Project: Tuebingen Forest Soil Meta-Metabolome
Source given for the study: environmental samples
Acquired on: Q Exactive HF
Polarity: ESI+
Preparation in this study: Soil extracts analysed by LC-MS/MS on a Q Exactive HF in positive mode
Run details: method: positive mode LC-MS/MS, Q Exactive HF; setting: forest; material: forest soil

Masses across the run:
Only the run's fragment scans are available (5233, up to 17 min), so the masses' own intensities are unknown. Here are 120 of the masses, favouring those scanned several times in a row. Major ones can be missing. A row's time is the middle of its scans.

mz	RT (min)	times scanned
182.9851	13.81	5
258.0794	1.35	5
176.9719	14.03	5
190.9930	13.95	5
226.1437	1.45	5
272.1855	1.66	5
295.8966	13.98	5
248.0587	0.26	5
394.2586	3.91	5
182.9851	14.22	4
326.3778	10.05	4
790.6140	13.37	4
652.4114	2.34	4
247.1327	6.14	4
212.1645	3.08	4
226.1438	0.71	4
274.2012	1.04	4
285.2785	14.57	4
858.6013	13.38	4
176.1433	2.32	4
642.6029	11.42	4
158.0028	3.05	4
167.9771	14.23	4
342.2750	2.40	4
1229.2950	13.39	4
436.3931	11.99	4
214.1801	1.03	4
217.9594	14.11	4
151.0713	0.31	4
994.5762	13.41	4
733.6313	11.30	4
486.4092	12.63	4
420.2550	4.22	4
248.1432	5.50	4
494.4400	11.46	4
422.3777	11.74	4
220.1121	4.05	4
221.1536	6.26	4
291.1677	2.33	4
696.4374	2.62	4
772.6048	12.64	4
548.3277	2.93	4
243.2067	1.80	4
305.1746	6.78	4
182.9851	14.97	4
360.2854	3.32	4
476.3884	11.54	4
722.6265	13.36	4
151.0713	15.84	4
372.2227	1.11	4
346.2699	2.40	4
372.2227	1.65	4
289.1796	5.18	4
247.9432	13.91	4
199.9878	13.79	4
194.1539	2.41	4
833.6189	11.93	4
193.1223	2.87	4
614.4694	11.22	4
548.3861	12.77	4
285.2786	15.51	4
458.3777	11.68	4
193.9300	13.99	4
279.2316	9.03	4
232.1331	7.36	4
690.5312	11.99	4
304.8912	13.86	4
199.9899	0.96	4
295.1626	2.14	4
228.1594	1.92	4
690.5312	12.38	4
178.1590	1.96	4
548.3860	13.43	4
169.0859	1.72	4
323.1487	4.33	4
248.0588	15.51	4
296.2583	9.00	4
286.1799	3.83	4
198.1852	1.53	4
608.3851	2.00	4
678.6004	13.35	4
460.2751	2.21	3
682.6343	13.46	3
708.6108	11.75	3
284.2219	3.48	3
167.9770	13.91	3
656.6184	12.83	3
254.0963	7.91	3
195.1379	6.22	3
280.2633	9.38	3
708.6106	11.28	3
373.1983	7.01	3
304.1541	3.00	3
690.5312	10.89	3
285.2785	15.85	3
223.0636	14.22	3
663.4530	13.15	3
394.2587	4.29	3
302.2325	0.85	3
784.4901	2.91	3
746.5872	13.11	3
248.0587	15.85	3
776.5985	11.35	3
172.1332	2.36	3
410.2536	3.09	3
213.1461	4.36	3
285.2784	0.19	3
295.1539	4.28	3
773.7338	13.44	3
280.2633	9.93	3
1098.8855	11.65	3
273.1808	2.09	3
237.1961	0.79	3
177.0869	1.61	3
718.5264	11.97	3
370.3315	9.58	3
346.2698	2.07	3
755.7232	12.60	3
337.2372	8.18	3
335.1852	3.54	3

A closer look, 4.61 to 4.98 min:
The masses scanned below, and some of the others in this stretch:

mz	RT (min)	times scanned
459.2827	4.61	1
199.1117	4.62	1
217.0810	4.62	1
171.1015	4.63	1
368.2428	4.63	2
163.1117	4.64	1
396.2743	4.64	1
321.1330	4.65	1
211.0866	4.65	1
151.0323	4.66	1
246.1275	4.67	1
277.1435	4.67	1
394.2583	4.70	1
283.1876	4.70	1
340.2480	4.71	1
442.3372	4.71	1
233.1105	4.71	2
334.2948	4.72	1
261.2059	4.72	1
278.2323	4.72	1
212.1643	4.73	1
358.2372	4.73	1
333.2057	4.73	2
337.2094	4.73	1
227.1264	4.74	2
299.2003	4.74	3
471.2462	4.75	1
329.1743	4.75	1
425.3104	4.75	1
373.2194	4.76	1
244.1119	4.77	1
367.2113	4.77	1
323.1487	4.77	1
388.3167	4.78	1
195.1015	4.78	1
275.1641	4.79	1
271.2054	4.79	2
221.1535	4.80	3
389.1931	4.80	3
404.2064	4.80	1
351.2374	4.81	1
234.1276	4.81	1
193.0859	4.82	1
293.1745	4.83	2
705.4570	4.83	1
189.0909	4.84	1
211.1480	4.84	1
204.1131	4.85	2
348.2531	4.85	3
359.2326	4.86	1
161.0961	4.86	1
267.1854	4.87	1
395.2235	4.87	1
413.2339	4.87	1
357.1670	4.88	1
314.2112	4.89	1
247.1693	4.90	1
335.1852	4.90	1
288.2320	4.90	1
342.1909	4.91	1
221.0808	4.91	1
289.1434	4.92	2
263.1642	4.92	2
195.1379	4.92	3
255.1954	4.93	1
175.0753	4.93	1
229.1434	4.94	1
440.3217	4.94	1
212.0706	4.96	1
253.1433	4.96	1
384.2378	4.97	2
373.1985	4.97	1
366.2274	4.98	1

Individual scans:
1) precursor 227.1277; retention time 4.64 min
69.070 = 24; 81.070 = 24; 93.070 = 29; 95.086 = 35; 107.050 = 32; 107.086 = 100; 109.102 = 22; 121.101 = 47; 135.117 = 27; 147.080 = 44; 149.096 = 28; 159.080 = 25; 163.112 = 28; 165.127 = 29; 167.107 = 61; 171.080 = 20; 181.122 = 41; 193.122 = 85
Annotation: Likely formula C12H18O4 ([M+H]+, ion C12H19O4+).
Candidates for C12H18O4 [M+H]+, with the chance of each: [(2E,6E)-8-acetyloxyocta-2,6-dienyl] acetate, CC(=O)OCC=CCCC=CCOC(C)=O (7%); 12-hydroxyjasmonic acid, O=C(O)CC1CCC(=O)C1CC=CCCO (4%); something else (89%)
Peak assignments: 69.070 = C5H9+; 81.070 = C6H9+; 93.070 = C7H9+; 95.086 = C7H11+; 107.050 = C7H7O+; 107.086 = C8H11+; 109.102 = C8H13+; 135.117 = C10H15+ (loss of C2H4O4); 147.080 = C10H11O+; 149.096 = C10H13O+ (loss of C2H6O3); 159.080 = C11H11O+; 163.112 = C11H15O+ (loss of CH2O2 + H2O); 165.127 = C11H17O+ (loss of CH2O3); 167.107 = C10H15O2+ (loss of C2H4O2); 181.122 = C11H17O2+ (loss of CH2O2)

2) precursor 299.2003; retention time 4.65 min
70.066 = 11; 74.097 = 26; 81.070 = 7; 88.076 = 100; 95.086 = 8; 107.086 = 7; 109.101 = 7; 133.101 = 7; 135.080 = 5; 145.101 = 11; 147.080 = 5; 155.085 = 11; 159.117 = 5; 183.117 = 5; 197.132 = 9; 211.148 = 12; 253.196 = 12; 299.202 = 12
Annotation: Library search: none. No formula scored well. Precursor loses CH2O2 to 253.196. Low-mass fragments fit 155.085 C12H11+, 109.101 C8H13+, 107.086 C8H11+, 95.086 C7H11+, 88.076 C4H10NO+, 81.070 C6H9+, 74.097 C4H12N+.

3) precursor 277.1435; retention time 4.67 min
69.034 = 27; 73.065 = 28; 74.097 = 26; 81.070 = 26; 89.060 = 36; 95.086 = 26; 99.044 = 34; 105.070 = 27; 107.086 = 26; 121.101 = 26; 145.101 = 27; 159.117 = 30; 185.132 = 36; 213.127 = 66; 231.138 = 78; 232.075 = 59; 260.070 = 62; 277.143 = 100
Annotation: Likely formula C16H20O4 ([M+H]+, ion C16H21O4+).
Peak assignments: 69.034 = C4H5O+; 73.065 = C4H9O+; 81.070 = C6H9+; 95.086 = C7H11+; 99.044 = C5H7O2+; 105.070 = C8H9+; 107.086 = C8H11+; 185.132 = C14H17+ (loss of C2H4O4); 213.127 = C15H17O+ (loss of CH2O2 + H2O); 231.138 = C15H19O2+ (loss of CH2O2); 277.143 = C16H21O4+ (precursor)

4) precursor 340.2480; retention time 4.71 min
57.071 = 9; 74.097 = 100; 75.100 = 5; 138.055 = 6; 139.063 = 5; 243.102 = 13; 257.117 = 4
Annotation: Ion formula C19H34NO4+; adduct and structure open.
Peak assignments: 57.071 = C4H9+

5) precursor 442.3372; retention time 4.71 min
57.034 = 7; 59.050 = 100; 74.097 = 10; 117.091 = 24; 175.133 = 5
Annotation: [M+NH4]+ of C21H44O8, probably PPG (7), CC(O)COC(C)COC(C)COC(C)COC(C)COC(C)COC(C)CO. Class: Organooxygen compounds.
Candidates for C21H44O8 [M+NH4]+, with the chance of each: PPG (7), CC(O)COC(C)COC(C)COC(C)COC(C)COC(C)COC(C)CO (84%); CC(O)COCC(C)OCC(C)OCC(C)OCC(C)OCC(C)OCC(C)O (3%); something else (13%)
Peak assignments: 57.034 = C3H5O+; 59.050 = C3H7O+; 117.091 = C6H13O2+; 175.133 = C9H19O3+

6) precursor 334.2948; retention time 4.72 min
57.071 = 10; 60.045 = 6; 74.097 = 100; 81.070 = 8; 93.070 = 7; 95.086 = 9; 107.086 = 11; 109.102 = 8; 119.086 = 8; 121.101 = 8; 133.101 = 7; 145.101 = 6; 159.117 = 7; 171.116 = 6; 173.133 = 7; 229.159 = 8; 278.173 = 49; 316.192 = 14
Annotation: Ion formula probably C18H40NO4+.
Peak assignments: 57.071 = C4H9+; 60.045 = C2H6NO+; 74.097 = C4H12N+; 81.070 = C6H9+; 93.070 = C7H9+; 95.086 = C7H11+; 107.086 = C8H11+; 109.102 = C8H13+; 119.086 = C9H11+; 173.133 = C13H17+

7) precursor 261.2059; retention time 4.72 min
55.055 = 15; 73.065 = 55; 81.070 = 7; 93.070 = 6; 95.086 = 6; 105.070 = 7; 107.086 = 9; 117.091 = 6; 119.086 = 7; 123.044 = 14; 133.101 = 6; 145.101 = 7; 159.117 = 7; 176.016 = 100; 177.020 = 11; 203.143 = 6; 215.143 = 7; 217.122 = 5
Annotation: Ion formula probably C14H29O4+.

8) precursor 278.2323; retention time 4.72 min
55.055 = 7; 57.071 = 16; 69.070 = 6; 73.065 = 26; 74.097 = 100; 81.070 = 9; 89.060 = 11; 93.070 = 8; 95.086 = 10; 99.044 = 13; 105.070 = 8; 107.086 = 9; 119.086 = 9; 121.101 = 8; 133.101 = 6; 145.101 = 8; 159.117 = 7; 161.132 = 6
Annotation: Ion formula probably C14H32NO4+. This scan alone may not settle the call.
Candidates for C14H28O4 [M+NH4]+, with the chance of each: undecyl 2,3-dihydroxypropanoate, CCCCCCCCCCCOC(=O)C(O)CO (8%); dodecyl 2,2-dihydroxyacetate, CCCCCCCCCCCCOC(=O)C(O)O (3%); something else (89%)
Peak assignments: 55.055 = C4H7+; 57.071 = C4H9+; 69.070 = C5H9+; 73.065 = C4H9O+; 74.097 = C4H12N+; 81.070 = C6H9+; 93.070 = C7H9+; 95.086 = C7H11+; 99.044 = C5H7O2+; 105.070 = C8H9+; 107.086 = C8H11+; 119.086 = C9H11+; 161.132 = C12H17+

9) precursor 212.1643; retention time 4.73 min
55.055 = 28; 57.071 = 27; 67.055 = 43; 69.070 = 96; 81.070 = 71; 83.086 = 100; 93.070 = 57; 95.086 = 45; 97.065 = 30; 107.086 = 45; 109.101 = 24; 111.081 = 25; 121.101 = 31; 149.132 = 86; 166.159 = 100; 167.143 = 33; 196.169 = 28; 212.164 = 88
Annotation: Ion formula C12H22NO2+; adduct and structure open.
Candidates, with the chance of each: azacyclotridecane-2,13-dione, O=C1CCCCCCCCCCC(=O)N1 as [M+H]+ (16%); 12-amino-12-oxododecanoic acid, NC(=O)CCCCCCCCCCC(=O)O as [M+H-H2O]+ (in silico) (9%); something else (75%)
Peak assignments: 55.055 = C4H7+; 57.071 = C4H9+; 67.055 = C5H7+; 69.070 = C5H9+; 81.070 = C6H9+; 83.086 = C6H11+; 93.070 = C7H9+; 95.086 = C7H11+; 97.065 = C6H9O+; 107.086 = C8H11+; 109.101 = C8H13+; 111.081 = C7H11O+; 149.132 = C11H17+ (loss of CH5NO2); 166.159 = C11H20N+ (loss of CH2O2); 167.143 = C11H19O+ (loss of CH3NO); 212.164 = C12H22NO2+ (precursor)

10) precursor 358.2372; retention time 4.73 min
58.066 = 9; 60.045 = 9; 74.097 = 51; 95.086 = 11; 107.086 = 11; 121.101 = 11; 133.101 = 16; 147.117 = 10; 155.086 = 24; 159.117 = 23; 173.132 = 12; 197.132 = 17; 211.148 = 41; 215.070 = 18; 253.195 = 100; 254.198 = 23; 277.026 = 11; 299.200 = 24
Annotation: Likely formula C22H31NO3 ([M+H]+, ion C22H32NO3+). Class: Prenol lipids.
Candidates for C22H31NO3 [M+H]+, with the chance of each: CC(=O)NC1CC2C(C)(C(=O)O)CCCC2(C)c2ccc(C(C)C)cc21 (in silico) (12%); something else (88%)
Peak assignments: 58.066 = C3H8N+; 60.045 = C2H6NO+; 74.097 = C4H12N+; 95.086 = C7H11+; 107.086 = C8H11+; 155.086 = C12H11+; 173.132 = C13H17+; 197.132 = C15H17+; 211.148 = C16H19+; 215.070 = C13H11O3+; 253.195 = C19H25+; 299.200 = C20H27O2+ (loss of C2H5NO)

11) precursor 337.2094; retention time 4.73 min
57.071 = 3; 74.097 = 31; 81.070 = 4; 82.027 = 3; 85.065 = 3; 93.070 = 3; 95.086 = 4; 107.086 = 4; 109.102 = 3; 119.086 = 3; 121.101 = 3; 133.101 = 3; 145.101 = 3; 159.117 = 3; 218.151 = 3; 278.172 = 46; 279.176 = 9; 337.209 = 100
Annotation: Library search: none. No formula scored well. Low-mass fragments fit 119.086 C9H11+, 109.102 C8H13+, 107.086 C8H11+, 95.086 C7H11+, 93.070 C7H9+, 85.065 C5H9O+, 81.070 C6H9+, 74.097 C4H12N+.

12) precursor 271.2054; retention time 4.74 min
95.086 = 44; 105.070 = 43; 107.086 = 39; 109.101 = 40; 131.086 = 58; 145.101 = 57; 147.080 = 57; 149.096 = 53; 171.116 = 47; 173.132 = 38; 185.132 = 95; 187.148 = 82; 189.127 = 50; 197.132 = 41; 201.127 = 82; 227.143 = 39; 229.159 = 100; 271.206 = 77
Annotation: Ion formula C19H27O+; adduct and structure open.
Peak assignments: 95.086 = C7H11+; 105.070 = C8H9+; 107.086 = C8H11+; 109.101 = C8H13+; 147.080 = C10H11O+; 149.096 = C10H13O+; 171.116 = C13H15+; 173.132 = C13H17+ (loss of C6H10O); 185.132 = C14H17+ (loss of C5H10O); 187.148 = C14H19+ (loss of C5H8O); 189.127 = C13H17O+ (loss of C6H10); 197.132 = C15H17+ (loss of C4H10O); 201.127 = C14H17O+ (loss of C5H10); 227.143 = C16H19O+ (loss of C3H8); 229.159 = C16H21O+ (loss of C3H6); 271.206 = C19H27O+ (precursor)

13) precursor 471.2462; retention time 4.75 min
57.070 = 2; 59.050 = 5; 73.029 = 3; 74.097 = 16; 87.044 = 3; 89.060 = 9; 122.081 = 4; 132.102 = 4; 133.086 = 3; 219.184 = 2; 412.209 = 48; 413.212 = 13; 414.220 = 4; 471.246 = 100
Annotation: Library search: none. No formula scored well. Low-mass fragments fit 132.102 C6H14NO2+, 122.081 C4H12NO3+, 89.060 C4H9O2+, 87.044 C4H7O2+, 74.097 C4H12N+, 73.029 C3H5O2+.

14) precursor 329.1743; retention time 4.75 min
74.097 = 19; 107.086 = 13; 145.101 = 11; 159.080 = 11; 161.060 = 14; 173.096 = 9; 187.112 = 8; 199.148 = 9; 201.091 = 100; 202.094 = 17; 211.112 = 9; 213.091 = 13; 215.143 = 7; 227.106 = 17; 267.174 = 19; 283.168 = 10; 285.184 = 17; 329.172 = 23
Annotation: Likely formula C20H24O4 ([M+H]+, ion C20H25O4+).
Peak assignments: 107.086 = C8H11+; 159.080 = C11H11O+; 161.060 = C10H9O2+; 173.096 = C12H13O+; 187.112 = C13H15O+; 199.148 = C15H19+; 201.091 = C13H13O2+; 211.112 = C15H15O+; 213.091 = C14H13O2+; 215.143 = C15H19O+; 227.106 = C15H15O2+; 267.174 = C19H23O+ (loss of CH2O3); 329.172 = C20H25O4+ (precursor)

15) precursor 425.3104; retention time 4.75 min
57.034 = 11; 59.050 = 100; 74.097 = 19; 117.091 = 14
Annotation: Appears at about the same time as scan 5, and the two masses fit one molecule, C21H44O8, as [M+NH4]+ there and [M+H]+ here. PPG (7), CC(O)COC(C)COC(C)COC(C)COC(C)COC(C)COC(C)CO; C21H44O8, [M+H]+. No standard was run. Class: Organooxygen compounds.
Candidates for C21H44O8 [M+H]+, with the chance of each: PPG (7), CC(O)COC(C)COC(C)COC(C)COC(C)COC(C)COC(C)CO (95%); something else (5%)
Peak assignments: 57.034 = C3H5O+; 59.050 = C3H7O+; 117.091 = C6H13O2+

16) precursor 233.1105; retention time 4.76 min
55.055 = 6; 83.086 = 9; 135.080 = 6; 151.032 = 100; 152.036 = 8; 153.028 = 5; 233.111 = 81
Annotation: [M+H]+ of C13H16N2S; a weak lead is N-Cyclohexyl-1,3-benzothiazol-2-amine, c1ccc2sc(NC3CCCCC3)nc2c1 or something close to it.
Candidates for C13H16N2S [M+H]+, with the chance of each: N-Cyclohexyl-1,3-benzothiazol-2-amine, c1ccc2sc(NC3CCCCC3)nc2c1 (33%); 3-cyclohexyl-1H-benzimidazole-2-thione, S=c1[nH]c2ccccc2n1C1CCCCC1 (3%); something else (64%)
Peak assignments: 55.055 = C4H7+; 83.086 = C6H11+; 151.032 = C7H7N2S+ (loss of C6H10); 233.111 = C13H17N2S+ (precursor)

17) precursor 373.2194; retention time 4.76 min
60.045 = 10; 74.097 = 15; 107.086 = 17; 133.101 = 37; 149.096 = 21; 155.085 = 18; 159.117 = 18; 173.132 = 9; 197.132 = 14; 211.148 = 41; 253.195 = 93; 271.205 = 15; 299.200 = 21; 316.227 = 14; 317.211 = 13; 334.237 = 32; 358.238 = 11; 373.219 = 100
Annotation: Ion formula probably C15H29N6O5+. Another ion of the same compound would help confirm this.

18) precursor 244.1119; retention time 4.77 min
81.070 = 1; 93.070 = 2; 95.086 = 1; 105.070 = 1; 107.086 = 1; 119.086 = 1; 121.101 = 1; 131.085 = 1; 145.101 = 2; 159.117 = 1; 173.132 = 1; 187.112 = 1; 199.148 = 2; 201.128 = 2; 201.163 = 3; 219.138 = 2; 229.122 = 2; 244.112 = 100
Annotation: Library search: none. No formula scored well. Low-mass fragments fit 119.086 C9H11+, 107.086 C8H11+, 105.070 C8H9+, 95.086 C7H11+, 93.070 C7H9+, 81.070 C6H9+.

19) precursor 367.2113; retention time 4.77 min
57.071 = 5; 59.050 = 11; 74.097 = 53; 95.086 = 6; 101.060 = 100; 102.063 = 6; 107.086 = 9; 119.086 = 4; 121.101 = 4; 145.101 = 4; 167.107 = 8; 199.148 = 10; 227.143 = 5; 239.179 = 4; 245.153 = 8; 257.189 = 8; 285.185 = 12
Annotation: Likely formula C20H30O6 ([M+H]+, ion C20H31O6+).
Candidates for C20H30O6 [M+H]+, with the chance of each: CC1(C(=O)O)CCCC2(C)C1C(C(=O)O)C13CC(CO)C(O)(CCC21)C3 (4%); CC1(C(=O)O)CCCC2(C)C1CCC13CC(CCC12O)C(O)(CO)C3=O (3%); CC1(C(=O)O)CCCC2(C)C1CCC13CC(CC(O)C12)C(O)(CO)C3=O (3%); something else (90%)
Peak assignments: 57.071 = C4H9+; 59.050 = C3H7O+; 95.086 = C7H11+; 101.060 = C5H9O2+; 107.086 = C8H11+; 119.086 = C9H11+; 167.107 = C10H15O2+; 199.148 = C15H19+; 239.179 = C18H23+; 245.153 = C16H21O2+; 257.189 = C18H25O+; 285.185 = C19H25O2+

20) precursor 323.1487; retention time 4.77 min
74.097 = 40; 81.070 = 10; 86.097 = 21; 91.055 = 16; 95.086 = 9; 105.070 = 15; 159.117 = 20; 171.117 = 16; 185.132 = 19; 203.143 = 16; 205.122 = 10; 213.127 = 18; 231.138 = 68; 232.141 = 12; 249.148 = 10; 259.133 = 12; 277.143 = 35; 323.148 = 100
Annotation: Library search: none. No formula scored well. Precursor loses CH2O2 to 277.143, CH2O2 + H2O to 259.133, C2H2O3 to 249.148. Low-mass fragments fit 171.117 C13H15+, 105.070 C8H9+, 95.086 C7H11+, 91.055 C7H7+, 86.097 C5H12N+, 81.070 C6H9+, 74.097 C4H12N+.

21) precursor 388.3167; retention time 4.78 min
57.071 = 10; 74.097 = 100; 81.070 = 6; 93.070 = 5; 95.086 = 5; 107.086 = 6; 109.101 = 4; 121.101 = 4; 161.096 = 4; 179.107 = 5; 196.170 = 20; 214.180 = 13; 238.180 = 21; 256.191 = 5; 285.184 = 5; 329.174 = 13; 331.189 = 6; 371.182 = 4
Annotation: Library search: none. No formula scored well. Low-mass fragments fit 107.086 C8H11+, 95.086 C7H11+, 81.070 C6H9+, 74.097 C4H12N+.

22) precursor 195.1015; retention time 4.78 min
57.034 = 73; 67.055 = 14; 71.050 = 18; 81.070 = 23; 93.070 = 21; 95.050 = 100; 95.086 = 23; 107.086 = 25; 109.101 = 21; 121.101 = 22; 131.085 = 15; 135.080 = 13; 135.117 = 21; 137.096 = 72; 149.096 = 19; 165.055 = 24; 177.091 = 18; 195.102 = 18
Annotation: Likely formula C11H14O3 ([M+H]+, ion C11H15O3+).
Peak assignments: 57.034 = C3H5O+; 67.055 = C5H7+; 71.050 = C4H7O+; 81.070 = C6H9+; 93.070 = C7H9+; 95.050 = C6H7O+; 95.086 = C7H11+; 107.086 = C8H11+ (loss of C3H4O3); 109.101 = C8H13+ (loss of C3H2O3); 135.080 = C9H11O+ (loss of C2H4O2); 137.096 = C9H13O+ (loss of C2H2O2); 149.096 = C10H13O+ (loss of CH2O2); 165.055 = C9H9O3+ (loss of C2H6); 177.091 = C11H13O2+ (loss of H2O); 195.102 = C11H15O3+ (precursor)

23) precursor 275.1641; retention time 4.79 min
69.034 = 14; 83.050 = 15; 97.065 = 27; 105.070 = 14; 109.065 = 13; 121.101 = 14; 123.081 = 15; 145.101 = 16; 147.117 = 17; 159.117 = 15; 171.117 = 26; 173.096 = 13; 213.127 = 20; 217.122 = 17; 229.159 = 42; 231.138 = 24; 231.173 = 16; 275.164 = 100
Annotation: Ion formula C17H23O3+; adduct and structure open.
Peak assignments: 69.034 = C4H5O+; 83.050 = C5H7O+; 97.065 = C6H9O+; 105.070 = C8H9+; 109.065 = C7H9O+; 123.081 = C8H11O+; 171.117 = C13H15+; 173.096 = C12H13O+; 213.127 = C15H17O+ (loss of C2H6O2); 217.122 = C14H17O2+ (loss of C3H6O); 229.159 = C16H21O+ (loss of CH2O2); 231.138 = C15H19O2+ (loss of C2H4O); 275.164 = C17H23O3+ (precursor)

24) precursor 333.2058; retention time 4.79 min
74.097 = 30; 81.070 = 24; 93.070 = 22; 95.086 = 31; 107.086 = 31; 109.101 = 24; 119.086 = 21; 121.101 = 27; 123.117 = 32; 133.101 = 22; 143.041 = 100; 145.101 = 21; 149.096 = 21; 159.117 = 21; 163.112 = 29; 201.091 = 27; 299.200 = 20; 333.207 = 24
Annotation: Likely formula C20H28O4 ([M+H]+, ion C20H29O4+).
Peak assignments: 81.070 = C6H9+; 93.070 = C7H9+; 95.086 = C7H11+; 107.086 = C8H11+; 109.101 = C8H13+; 119.086 = C9H11+; 123.117 = C9H15+; 149.096 = C10H13O+; 163.112 = C11H15O+; 201.091 = C13H13O2+; 333.207 = C20H29O4+ (precursor)

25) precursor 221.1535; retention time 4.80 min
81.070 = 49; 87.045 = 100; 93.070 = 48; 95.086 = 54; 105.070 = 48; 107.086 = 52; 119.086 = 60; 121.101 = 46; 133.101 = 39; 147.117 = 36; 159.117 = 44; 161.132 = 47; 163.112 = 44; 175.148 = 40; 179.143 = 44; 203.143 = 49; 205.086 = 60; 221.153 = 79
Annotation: Ion formula C14H21O2+; adduct and structure open.
Peak assignments: 81.070 = C6H9+; 87.045 = C4H7O2+; 93.070 = C7H9+; 95.086 = C7H11+; 105.070 = C8H9+; 107.086 = C8H11+; 119.086 = C9H11+; 161.132 = C12H17+ (loss of C2H4O2); 163.112 = C11H15O+ (loss of C3H6O); 175.148 = C13H19+ (loss of CH2O2); 179.143 = C12H19O+ (loss of C2H2O); 203.143 = C14H19O+ (loss of H2O); 221.153 = C14H21O2+ (precursor)

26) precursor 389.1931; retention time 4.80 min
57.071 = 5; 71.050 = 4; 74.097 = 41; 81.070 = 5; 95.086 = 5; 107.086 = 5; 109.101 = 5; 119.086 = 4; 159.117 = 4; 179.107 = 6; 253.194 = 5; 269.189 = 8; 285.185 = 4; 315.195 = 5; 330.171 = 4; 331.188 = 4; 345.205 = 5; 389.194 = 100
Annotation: Likely formula C20H30O6 ([M+Na]+, ion C20H30NaO6+).
Peak assignments: 57.071 = C4H9+; 71.050 = C4H7O+; 81.070 = C6H9+; 95.086 = C7H11+; 107.086 = C8H11+; 109.101 = C8H13+; 119.086 = C9H11+; 179.107 = C11H15O2+; 269.189 = C17H26NaO+; 285.185 = C19H25O2+; 315.195 = C20H27O3+; 331.188 = C18H28NaO4+ (loss of C2H2O2); 345.205 = C19H30NaO4+ (loss of CO2); 389.194 = C20H30NaO6+ (precursor)

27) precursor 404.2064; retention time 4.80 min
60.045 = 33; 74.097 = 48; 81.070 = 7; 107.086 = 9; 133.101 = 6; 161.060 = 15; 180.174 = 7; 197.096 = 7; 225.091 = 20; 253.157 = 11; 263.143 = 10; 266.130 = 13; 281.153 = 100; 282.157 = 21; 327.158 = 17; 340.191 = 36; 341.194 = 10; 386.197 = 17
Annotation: Ion formula probably C22H30NO6+.
Peak assignments: 60.045 = C2H6NO+; 74.097 = C4H12N+; 81.070 = C6H9+; 107.086 = C8H11+; 161.060 = C10H9O2+; 180.174 = C12H22N+; 197.096 = C14H13O+; 225.091 = C15H13O2+; 263.143 = C19H19O+; 266.130 = C18H18O2+•; 281.153 = C19H21O2+; 340.191 = C21H26NO3+ (loss of CH2O2 + H2O); 386.197 = C22H28NO5+ (loss of H2O)

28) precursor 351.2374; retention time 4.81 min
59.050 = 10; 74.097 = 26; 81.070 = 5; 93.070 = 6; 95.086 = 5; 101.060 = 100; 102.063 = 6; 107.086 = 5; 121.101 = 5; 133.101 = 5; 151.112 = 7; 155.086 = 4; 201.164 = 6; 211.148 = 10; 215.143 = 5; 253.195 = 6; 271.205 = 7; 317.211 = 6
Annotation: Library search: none. No formula scored well. Low-mass fragments fit 151.112 C10H15O+, 107.086 C8H11+, 101.060 C5H9O2+, 95.086 C7H11+, 93.070 C7H9+, 74.097 C4H12N+.

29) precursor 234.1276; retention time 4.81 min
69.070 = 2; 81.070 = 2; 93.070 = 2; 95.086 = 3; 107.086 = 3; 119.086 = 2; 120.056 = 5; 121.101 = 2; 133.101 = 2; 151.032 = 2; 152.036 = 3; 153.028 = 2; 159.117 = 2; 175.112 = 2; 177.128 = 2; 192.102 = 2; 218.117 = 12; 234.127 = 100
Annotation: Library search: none. No formula scored well. Low-mass fragments fit 107.086 C8H11+, 95.086 C7H11+, 93.070 C7H9+, 81.070 C6H9+.

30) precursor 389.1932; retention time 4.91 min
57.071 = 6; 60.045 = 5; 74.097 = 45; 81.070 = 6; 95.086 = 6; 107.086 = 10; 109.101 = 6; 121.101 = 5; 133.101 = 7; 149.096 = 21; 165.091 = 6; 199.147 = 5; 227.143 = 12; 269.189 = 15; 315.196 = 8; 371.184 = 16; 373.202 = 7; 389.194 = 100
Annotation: Likely formula C20H30O6 ([M+Na]+, ion C20H30NaO6+).
Peak assignments: 57.071 = C4H9+; 81.070 = C6H9+; 95.086 = C7H11+; 107.086 = C8H11+; 109.101 = C8H13+; 149.096 = C10H13O+; 165.091 = C10H13O2+; 227.143 = C16H19O+; 269.189 = C19H25O+; 315.196 = C20H27O3+; 371.184 = C20H28NaO5+ (loss of H2O); 389.194 = C20H30NaO6+ (precursor)

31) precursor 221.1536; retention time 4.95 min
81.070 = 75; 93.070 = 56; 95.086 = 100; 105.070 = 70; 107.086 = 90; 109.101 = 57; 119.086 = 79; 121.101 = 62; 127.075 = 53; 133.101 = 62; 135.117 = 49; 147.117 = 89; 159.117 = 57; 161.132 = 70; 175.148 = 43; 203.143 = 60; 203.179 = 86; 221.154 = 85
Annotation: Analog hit: 5-hydroxyculmorin | CC1(C)C(O)CCC2(C)C3C(O)CC2(C)C(O)C31 | [M+H-2H2O]+ | delta +1.9793 | +O -CH2. That gives C14H21O2+. The link is tentative.
Peak assignments: 81.070 = C6H9+; 93.070 = C7H9+; 95.086 = C7H11+; 105.070 = C8H9+; 107.086 = C8H11+; 109.101 = C8H13+; 119.086 = C9H11+; 127.075 = C7H11O2+ (loss of C7H10); 135.117 = C10H15+ (loss of C4H6O2); 161.132 = C12H17+ (loss of C2H4O2); 175.148 = C13H19+ (loss of CH2O2); 203.143 = C14H19O+ (loss of H2O); 221.154 = C14H21O2+ (precursor)

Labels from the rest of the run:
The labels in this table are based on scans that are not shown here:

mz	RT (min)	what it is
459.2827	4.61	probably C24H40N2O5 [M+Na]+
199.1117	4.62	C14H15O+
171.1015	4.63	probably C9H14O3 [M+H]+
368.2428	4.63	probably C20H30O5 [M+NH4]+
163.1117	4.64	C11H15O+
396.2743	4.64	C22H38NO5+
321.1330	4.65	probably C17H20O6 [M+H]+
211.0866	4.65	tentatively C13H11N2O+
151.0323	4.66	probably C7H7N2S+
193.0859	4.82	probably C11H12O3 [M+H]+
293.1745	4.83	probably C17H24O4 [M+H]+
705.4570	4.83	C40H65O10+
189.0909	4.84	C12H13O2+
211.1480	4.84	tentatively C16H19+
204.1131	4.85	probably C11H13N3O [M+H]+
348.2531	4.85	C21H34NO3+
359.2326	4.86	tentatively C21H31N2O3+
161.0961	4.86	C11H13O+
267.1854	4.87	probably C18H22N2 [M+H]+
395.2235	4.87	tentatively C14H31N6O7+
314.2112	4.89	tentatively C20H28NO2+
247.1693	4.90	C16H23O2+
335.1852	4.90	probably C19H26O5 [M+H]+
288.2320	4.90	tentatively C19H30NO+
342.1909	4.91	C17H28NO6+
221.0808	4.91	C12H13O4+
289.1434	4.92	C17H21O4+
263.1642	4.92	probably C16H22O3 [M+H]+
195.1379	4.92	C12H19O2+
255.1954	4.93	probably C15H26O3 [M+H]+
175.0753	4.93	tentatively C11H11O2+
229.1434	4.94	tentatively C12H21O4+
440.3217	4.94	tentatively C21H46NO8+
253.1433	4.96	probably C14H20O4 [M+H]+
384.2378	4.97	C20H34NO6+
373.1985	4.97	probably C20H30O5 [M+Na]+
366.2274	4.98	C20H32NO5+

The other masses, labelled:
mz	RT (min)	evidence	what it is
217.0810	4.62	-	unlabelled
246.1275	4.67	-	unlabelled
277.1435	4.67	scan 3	probably C16H20O4 [M+H]+
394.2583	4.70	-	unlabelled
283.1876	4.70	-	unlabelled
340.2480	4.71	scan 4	C19H34NO4+
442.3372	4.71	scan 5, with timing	probably [M+NH4]+ of the molecule that gives 425.3104 (PPG (7)), usually a lab contaminant
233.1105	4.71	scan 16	tentatively N-Cyclohexyl-1,3-benzothiazol-2-amine or an isomer, C13H16N2S [M+H]+, usually a lab contaminant
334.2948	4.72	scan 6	tentatively C18H40NO4+
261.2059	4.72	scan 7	tentatively C14H29O4+
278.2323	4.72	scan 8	tentatively C14H32NO4+
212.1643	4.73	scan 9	C12H22NO2+
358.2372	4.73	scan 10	probably C22H31NO3 [M+H]+
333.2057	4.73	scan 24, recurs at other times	probably C20H28O4 [M+H]+ (perhaps background, or a peak's tail)
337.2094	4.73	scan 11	unlabelled
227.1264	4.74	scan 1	probably C12H18O4 [M+H]+
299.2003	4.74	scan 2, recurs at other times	unlabelled (perhaps background, or a peak's tail)
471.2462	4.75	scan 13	unlabelled
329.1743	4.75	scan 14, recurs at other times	probably C20H24O4 [M+H]+ (perhaps background, or a peak's tail)
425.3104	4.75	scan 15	PPG (7), C21H44O8 [M+H]+, usually a lab contaminant
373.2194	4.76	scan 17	tentatively C15H29N6O5+
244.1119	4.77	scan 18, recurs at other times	unlabelled (perhaps background, or a peak's tail)
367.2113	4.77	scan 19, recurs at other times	probably C20H30O6 [M+H]+ (perhaps background, or a peak's tail)
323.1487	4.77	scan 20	unlabelled
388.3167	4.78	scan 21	unlabelled
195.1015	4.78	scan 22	probably C11H14O3 [M+H]+
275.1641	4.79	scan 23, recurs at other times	C17H23O3+ (perhaps background, or a peak's tail)
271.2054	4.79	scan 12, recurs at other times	C19H27O+ (perhaps background, or a peak's tail)
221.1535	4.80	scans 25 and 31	C14H21O2+
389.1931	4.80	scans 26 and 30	probably C20H30O6 [M+Na]+
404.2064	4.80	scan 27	tentatively C22H30NO6+
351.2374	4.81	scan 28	unlabelled
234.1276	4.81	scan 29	unlabelled
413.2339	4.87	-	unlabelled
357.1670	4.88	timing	probably [M+Na]+ of the molecule that gives 335.1852 (C19H26O5)
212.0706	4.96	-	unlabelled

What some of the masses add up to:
- At 4.75 min, 2 masses probably come from one molecule, PPG (7) (C21H44O8), usually a lab contaminant: 425.3104 [M+H]+ and 442.3372 [M+NH4]+.
- At 4.90 min, 2 masses probably come from one molecule, C19H26O5: 335.1852 [M+H]+ and 357.1670 [M+Na]+.